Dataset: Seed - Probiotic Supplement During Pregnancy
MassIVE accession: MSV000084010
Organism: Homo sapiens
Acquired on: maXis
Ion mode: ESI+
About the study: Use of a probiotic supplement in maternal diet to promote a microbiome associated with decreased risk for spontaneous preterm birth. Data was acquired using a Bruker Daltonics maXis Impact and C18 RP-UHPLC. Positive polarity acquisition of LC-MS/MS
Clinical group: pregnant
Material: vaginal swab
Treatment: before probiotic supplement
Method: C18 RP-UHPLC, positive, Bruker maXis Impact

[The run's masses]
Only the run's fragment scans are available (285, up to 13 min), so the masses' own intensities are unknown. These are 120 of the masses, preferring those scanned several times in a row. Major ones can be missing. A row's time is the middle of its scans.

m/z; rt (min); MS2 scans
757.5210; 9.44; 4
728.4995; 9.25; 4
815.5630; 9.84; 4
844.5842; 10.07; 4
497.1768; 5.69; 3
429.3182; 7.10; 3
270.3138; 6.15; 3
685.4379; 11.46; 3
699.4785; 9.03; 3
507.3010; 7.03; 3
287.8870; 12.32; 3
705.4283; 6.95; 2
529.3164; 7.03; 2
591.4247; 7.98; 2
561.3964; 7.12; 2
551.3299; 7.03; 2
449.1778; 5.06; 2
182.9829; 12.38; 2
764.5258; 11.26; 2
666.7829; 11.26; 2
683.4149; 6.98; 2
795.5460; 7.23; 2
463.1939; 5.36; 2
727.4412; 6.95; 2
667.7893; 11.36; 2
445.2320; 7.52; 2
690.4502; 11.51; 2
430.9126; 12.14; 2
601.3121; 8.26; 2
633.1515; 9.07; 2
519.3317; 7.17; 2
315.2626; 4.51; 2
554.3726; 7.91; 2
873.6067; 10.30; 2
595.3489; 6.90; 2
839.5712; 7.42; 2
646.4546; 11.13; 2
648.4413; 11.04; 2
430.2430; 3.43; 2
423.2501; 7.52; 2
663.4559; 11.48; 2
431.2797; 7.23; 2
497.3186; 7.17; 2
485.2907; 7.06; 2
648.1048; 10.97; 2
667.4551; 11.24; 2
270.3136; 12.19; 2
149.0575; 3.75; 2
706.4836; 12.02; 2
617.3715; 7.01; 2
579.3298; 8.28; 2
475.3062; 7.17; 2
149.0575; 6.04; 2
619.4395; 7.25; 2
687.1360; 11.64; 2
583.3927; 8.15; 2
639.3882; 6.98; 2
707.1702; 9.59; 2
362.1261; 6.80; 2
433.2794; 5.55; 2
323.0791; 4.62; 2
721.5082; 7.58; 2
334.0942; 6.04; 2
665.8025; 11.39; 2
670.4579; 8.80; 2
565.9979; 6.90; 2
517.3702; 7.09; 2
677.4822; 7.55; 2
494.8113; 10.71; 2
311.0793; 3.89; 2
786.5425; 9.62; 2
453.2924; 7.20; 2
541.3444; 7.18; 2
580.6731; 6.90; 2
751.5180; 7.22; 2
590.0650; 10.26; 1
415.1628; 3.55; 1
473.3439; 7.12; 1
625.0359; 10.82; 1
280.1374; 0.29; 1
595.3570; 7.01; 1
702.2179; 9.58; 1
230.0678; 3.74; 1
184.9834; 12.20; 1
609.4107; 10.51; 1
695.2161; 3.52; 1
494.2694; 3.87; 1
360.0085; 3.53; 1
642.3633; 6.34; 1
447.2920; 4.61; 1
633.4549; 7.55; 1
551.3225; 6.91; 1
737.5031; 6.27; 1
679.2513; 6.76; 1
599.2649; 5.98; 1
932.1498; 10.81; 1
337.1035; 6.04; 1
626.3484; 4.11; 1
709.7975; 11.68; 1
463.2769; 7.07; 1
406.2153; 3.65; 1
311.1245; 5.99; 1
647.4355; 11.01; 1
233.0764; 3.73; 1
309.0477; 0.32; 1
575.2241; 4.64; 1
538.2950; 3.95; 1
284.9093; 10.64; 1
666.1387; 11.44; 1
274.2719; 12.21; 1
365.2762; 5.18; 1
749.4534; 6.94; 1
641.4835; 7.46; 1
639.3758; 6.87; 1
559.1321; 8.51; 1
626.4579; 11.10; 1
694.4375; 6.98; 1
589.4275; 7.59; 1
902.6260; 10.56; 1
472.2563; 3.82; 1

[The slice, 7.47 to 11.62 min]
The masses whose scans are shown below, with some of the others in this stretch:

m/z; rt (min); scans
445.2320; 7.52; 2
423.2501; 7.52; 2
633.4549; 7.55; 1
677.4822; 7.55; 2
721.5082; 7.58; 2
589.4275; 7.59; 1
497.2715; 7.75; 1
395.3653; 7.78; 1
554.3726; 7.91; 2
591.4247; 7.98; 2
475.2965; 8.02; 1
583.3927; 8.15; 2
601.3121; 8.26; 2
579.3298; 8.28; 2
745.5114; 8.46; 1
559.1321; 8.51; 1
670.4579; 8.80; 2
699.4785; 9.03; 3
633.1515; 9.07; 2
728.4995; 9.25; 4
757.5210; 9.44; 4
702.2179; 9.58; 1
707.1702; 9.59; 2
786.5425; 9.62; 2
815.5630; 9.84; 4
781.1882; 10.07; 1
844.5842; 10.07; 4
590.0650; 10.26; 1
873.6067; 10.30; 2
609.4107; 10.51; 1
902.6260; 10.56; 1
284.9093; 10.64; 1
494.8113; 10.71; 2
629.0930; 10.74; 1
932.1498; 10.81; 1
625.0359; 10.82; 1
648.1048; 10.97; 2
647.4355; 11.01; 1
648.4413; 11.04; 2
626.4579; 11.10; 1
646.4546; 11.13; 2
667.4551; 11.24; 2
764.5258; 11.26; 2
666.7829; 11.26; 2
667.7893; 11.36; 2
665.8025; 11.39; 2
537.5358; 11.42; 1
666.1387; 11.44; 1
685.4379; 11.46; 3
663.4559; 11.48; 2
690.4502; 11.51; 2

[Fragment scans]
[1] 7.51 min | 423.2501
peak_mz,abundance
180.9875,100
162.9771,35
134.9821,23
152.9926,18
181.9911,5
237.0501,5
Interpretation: Ion formula probably C20H40O7P+. This ion alone may not settle the call. Much of the strong signal is not assigned to this ion.

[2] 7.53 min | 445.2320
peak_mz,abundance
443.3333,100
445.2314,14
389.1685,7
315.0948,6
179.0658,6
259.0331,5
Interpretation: Assigned ions: 389.1685 C16H31NaO7P+, 315.0948 C12H21NaO6P+, 259.0331 C8H13NaO6P+. Ion formula probably C20H39NaO7P+. Much of the strong signal is not assigned to this ion.

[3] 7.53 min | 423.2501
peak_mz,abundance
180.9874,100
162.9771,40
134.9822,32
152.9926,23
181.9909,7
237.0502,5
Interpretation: Ion formula probably C20H40O7P+. This ion alone may not settle the call. Much of the strong signal is not assigned to this ion.

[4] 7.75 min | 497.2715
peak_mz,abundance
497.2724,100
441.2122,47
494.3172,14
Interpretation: Precursor loses C4H8 to 441.2122. [M+Na]+ of C28H42O4S; best candidate, uncertain: Lunacalcipol, C=C1C(=CC=C2CCCC3(C)C(C(C)CC=CS(=O)(=O)C(C)(C)C)=CCC23)CC(O)CC1O. This scan alone may not settle the call. (p = 0.54).
Possible structures for C28H42O4S [M+Na]+ (probability): Lunacalcipol, C=C1C(=CC=C2CCCC3(C)C(C(C)CC=CS(=O)(=O)C(C)(C)C)=CCC23)CC(O)CC1O (0.54); none of these (0.46)

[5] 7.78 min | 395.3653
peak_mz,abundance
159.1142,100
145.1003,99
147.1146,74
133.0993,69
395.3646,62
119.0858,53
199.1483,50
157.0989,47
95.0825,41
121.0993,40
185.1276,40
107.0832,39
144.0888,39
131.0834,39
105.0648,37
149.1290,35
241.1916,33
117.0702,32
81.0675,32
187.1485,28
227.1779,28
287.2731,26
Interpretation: The ion is C29H47+. This scan alone may not settle the call. Much of the strong signal is not assigned to this ion.

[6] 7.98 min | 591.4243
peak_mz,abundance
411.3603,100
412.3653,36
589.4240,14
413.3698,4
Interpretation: Ion C35H59O7+, likely [M+H]+ of C35H58O7; structure open. (p = 0.95).
Possible structures for C35H58O7 [M+H]+ (probability): CCC(CCC(C)C1CCC2C3C(=O)C=C4CC(OC5OC(CO)C(O)C(O)C5O)CCC4(C)C3CCC12C)C(C)C (0.47); none of these (0.53)

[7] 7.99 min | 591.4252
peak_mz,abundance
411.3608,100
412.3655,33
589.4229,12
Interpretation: Ion C35H59O7+, likely [M+H]+ of C35H58O7; structure open. (p = 0.95).
Possible structures for C35H58O7 [M+H]+ (probability): CCC(CCC(C)C1CCC2C3C(=O)C=C4CC(OC5OC(CO)C(O)C(O)C5O)CCC4(C)C3CCC12C)C(C)C (0.47); none of these (0.53)

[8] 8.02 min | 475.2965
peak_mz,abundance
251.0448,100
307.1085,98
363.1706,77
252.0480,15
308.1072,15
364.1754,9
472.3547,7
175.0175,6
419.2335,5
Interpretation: Assigned product ions: 307.1085 C16H20O4P+, 251.0448 C12H12O4P+. [M+H]+ of C28H43O4P; best candidate, uncertain: bis(2,4-ditert-butylphenyl) hydrogen phosphate, CC(C)(C)c1ccc(OP(=O)(O)Oc2ccc(C(C)(C)C)cc2C(C)(C)C)c(C(C)(C)C)c1. (p = 0.57). Class: Organic phosphoric acids and derivatives.
Possible structures for C28H43O4P [M+H]+ (probability): bis(2,4-ditert-butylphenyl) hydrogen phosphate, CC(C)(C)c1ccc(OP(=O)(O)Oc2ccc(C(C)(C)C)cc2C(C)(C)C)c(C(C)(C)C)c1 (0.57); none of these (0.43)

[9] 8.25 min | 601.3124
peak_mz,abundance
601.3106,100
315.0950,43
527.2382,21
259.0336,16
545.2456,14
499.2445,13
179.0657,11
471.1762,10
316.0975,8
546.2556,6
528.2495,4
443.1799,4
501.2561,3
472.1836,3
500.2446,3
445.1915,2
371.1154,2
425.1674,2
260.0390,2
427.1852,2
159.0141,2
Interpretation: Precursor loses C4H8 to 545.2456. Fragments: 545.2456 C24H43NaO10P+, 527.2382 C24H41NaO9P+, 471.1762 C20H33NaO9P+. Ion C28H51NaO10P+, likely [M+Na]+ of C28H51O10P; structure open. (p = 0.85)

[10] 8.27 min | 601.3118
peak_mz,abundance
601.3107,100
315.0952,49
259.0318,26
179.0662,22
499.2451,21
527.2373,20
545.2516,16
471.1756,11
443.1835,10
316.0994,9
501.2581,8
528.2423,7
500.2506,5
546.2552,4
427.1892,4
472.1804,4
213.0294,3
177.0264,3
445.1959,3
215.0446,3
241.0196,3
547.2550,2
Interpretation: Precursor loses C4H8 to 545.2516. Assigned product ions: 545.2516 C24H43NaO10P+, 527.2373 C24H41NaO9P+, 471.1756 C20H33NaO9P+, 179.0662 C8H12NaO3+. Ion C28H51NaO10P+, likely [M+Na]+ of C28H51O10P; structure open. (p = 0.85)

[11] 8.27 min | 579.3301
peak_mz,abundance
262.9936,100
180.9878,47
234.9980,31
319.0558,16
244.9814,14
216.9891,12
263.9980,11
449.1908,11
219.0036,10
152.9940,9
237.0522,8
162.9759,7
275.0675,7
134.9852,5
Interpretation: Comes out with scan 9, and together they fit one molecule, C28H51O10P, as [M+Na]+ there and [M+H]+ here. The ion is then C28H52O10P+.
Possible structures for C28H51O10P [M+H]+ (probability): CCCCOC(=O)CC(C(=O)OCCCC)P(=O)(OCCCC)C(CC(=O)OCCCC)C(=O)OCCCC (in silico) (0.13); none of these (0.87)

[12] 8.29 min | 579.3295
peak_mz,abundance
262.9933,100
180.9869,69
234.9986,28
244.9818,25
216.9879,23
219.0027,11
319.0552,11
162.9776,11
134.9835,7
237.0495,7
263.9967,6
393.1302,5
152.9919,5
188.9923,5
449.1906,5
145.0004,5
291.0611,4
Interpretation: Comes out with scan 9, and the two masses fit one molecule, C28H51O10P, as [M+Na]+ there and [M+H]+ here. The ion is then C28H52O10P+.

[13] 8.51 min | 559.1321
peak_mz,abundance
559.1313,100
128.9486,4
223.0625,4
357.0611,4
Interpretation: Reads as siloxane background ion. This scan alone may not settle the call. (p = 0.93)

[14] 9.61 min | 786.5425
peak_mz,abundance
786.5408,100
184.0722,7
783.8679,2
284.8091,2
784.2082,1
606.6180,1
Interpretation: Ion formula probably C44H78NNaO7P+. This ion alone may not settle the call. (p = 0.77)

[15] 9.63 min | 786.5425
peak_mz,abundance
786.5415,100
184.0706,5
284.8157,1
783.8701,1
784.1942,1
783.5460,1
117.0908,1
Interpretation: Ion formula probably C44H78NNaO7P+. This ion alone may not settle the call. (p = 0.76)

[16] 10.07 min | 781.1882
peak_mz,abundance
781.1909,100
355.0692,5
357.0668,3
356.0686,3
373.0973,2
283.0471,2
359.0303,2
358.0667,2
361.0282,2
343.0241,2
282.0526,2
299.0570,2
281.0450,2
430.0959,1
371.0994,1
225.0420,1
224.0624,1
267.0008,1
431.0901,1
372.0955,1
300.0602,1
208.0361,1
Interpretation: Reads as siloxane background ion. This scan alone may not settle the call. (p = 0.88)

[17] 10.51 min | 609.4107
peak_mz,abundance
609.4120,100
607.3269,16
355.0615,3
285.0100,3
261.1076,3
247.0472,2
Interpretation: Reads as siloxane background ion. This scan alone may not settle the call. (p = 0.91)

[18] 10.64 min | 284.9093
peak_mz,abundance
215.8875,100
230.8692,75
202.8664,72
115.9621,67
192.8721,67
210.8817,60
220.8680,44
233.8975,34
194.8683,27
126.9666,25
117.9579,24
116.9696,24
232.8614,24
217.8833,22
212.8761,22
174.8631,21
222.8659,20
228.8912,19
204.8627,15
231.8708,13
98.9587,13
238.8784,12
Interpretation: Reads as inorganic or metal-containing ion. (p = 0.80)

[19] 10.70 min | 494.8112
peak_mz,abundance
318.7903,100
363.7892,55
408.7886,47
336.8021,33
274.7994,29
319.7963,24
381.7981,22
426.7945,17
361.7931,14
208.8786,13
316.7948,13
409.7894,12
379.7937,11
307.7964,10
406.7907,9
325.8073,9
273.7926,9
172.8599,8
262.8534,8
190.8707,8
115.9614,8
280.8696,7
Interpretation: Reads as inorganic or metal-containing ion. (p = 0.80)

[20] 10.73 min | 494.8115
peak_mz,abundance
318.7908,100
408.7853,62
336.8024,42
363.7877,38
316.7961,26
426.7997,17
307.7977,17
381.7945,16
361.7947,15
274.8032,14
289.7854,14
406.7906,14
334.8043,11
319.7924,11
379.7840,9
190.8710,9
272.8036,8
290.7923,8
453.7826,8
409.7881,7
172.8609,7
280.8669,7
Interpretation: Reads as inorganic or metal-containing ion. (p = 0.80)

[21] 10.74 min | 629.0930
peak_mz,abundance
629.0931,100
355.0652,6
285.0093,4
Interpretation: Reads as siloxane background ion. This scan alone may not settle the call. (p = 0.93)

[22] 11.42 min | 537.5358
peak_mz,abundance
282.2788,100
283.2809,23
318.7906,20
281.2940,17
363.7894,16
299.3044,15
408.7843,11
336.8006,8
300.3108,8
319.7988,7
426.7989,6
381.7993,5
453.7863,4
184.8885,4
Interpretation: Tentatively N-[2-(hexadecanoylamino)ethyl]hexadecanamide, CCCCCCCCCCCCCCCC(=O)NCCNC(=O)CCCCCCCCCCCCCCC or a related isomer (C34H68N2O2, [M+H]+). (p = 0.64) Class: Fatty Acyls.

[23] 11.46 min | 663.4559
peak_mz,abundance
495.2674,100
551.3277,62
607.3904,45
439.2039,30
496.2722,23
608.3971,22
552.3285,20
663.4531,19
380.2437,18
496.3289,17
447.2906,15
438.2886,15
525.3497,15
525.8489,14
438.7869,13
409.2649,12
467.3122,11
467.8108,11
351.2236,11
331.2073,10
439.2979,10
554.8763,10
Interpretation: Precursor loses C4H8 to 607.3904. [M+H]+ of C42H63O4P; best candidate, uncertain: Tris(2,4-di-tert-butylphenyl)phosphate, CC(C)(C)c1ccc(OP(=O)(Oc2ccc(C(C)(C)C)cc2C(C)(C)C)Oc2ccc(C(C)(C)C)cc2C(C)(C)C)c(C(C)(C)C)c1. (p = 0.55).
Possible structures for C42H63O4P [M+H]+ (probability): Tris(2,4-di-tert-butylphenyl)phosphate, CC(C)(C)c1ccc(OP(=O)(Oc2ccc(C(C)(C)C)cc2C(C)(C)C)Oc2ccc(C(C)(C)C)cc2C(C)(C)C)c(C(C)(C)C)c1 (0.55); tris(2,6-ditert-butylphenyl) phosphate, CC(C)(C)c1cccc(C(C)(C)C)c1OP(=O)(Oc1c(C(C)(C)C)cccc1C(C)(C)C)Oc1c(C(C)(C)C)cccc1C(C)(C)C (0.06); tris(3,5-ditert-butylphenyl) phosphate, CC(C)(C)c1cc(OP(=O)(Oc2cc(C(C)(C)C)cc(C(C)(C)C)c2)Oc2cc(C(C)(C)C)cc(C(C)(C)C)c2)cc(C(C)(C)C)c1 (0.06); tris(2,5-ditert-butylphenyl) phosphate, CC(C)(C)c1ccc(C(C)(C)C)c(OP(=O)(Oc2cc(C(C)(C)C)ccc2C(C)(C)C)Oc2cc(C(C)(C)C)ccc2C(C)(C)C)c1 (0.05); tris(3,4-ditert-butylphenyl) phosphate, CC(C)(C)c1ccc(OP(=O)(Oc2ccc(C(C)(C)C)c(C(C)(C)C)c2)Oc2ccc(C(C)(C)C)c(C(C)(C)C)c2)cc1C(C)(C)C (0.04); none of these (0.24)

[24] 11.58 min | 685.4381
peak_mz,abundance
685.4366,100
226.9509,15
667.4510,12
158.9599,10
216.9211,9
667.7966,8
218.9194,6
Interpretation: Comes out with scan 23, and the two masses fit one molecule, C42H63O4P, as [M+H]+ there and [M+Na]+ here. That would make the ion C42H63NaO4P+.

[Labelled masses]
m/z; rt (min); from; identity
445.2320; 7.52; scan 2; tentatively C20H39NaO7P+ (the spectrum may be mixed)
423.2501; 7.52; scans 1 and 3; tentatively C20H40O7P+ (the spectrum may be mixed)
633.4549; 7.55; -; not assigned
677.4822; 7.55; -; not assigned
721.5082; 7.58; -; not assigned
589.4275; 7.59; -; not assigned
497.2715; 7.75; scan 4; tentatively Lunacalcipol, C28H42O4S [M+Na]+
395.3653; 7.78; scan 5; probably C29H47+ (the spectrum may be mixed)
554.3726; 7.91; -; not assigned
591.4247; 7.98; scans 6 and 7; probably C35H58O7 [M+H]+
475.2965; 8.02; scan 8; tentatively bis(2,4-ditert-butylphenyl) hydrogen phosphate, C28H43O4P [M+H]+, usually a lab contaminant
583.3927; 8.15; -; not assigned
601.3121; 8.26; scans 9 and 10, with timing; probably [M+Na]+ of the molecule that gives 579.3298 (C28H51O10P)
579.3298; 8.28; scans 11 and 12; probably C28H51O10P [M+H]+
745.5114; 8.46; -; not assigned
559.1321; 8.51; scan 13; probably a siloxane background ion
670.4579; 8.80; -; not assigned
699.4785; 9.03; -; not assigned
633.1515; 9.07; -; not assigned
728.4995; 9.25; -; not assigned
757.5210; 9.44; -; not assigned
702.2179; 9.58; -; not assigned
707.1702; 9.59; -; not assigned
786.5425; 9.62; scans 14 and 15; tentatively C44H78NNaO7P+
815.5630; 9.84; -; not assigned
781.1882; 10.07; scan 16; probably a siloxane background ion
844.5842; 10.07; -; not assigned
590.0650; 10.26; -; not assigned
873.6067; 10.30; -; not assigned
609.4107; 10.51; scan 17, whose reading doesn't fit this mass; not assigned
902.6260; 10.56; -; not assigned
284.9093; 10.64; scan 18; probably an inorganic or metal-containing ion
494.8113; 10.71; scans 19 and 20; probably an inorganic or metal-containing ion
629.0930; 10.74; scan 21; probably a siloxane background ion
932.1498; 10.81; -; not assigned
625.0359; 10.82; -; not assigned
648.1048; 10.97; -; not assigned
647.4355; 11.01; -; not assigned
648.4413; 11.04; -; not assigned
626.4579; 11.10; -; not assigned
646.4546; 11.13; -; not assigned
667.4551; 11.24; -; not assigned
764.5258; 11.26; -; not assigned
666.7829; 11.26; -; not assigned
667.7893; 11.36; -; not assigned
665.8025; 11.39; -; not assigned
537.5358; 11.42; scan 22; tentatively N-[2-(hexadecanoylamino)ethyl]hexadecanamide or an isomer, C34H68N2O2 [M+H]+, usually a lab contaminant
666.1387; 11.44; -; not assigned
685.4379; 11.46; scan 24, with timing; probably [M+Na]+ of the molecule that gives 663.4559 (tentatively Tris(2,4-di-tert-butylphenyl)phosphate), usually a lab contaminant
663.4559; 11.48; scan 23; tentatively Tris(2,4-di-tert-butylphenyl)phosphate, C42H63O4P [M+H]+, usually a lab contaminant
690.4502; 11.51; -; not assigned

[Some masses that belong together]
- At 8.28 min, 2 masses probably come from one molecule, C28H51O10P: 579.3298 [M+H]+ and 601.3121 [M+Na]+.
- At 11.48 min, 2 masses probably come from one molecule, tentatively Tris(2,4-di-tert-butylphenyl)phosphate (C42H63O4P), usually a lab contaminant: 663.4559 [M+H]+ and 685.4379 [M+Na]+.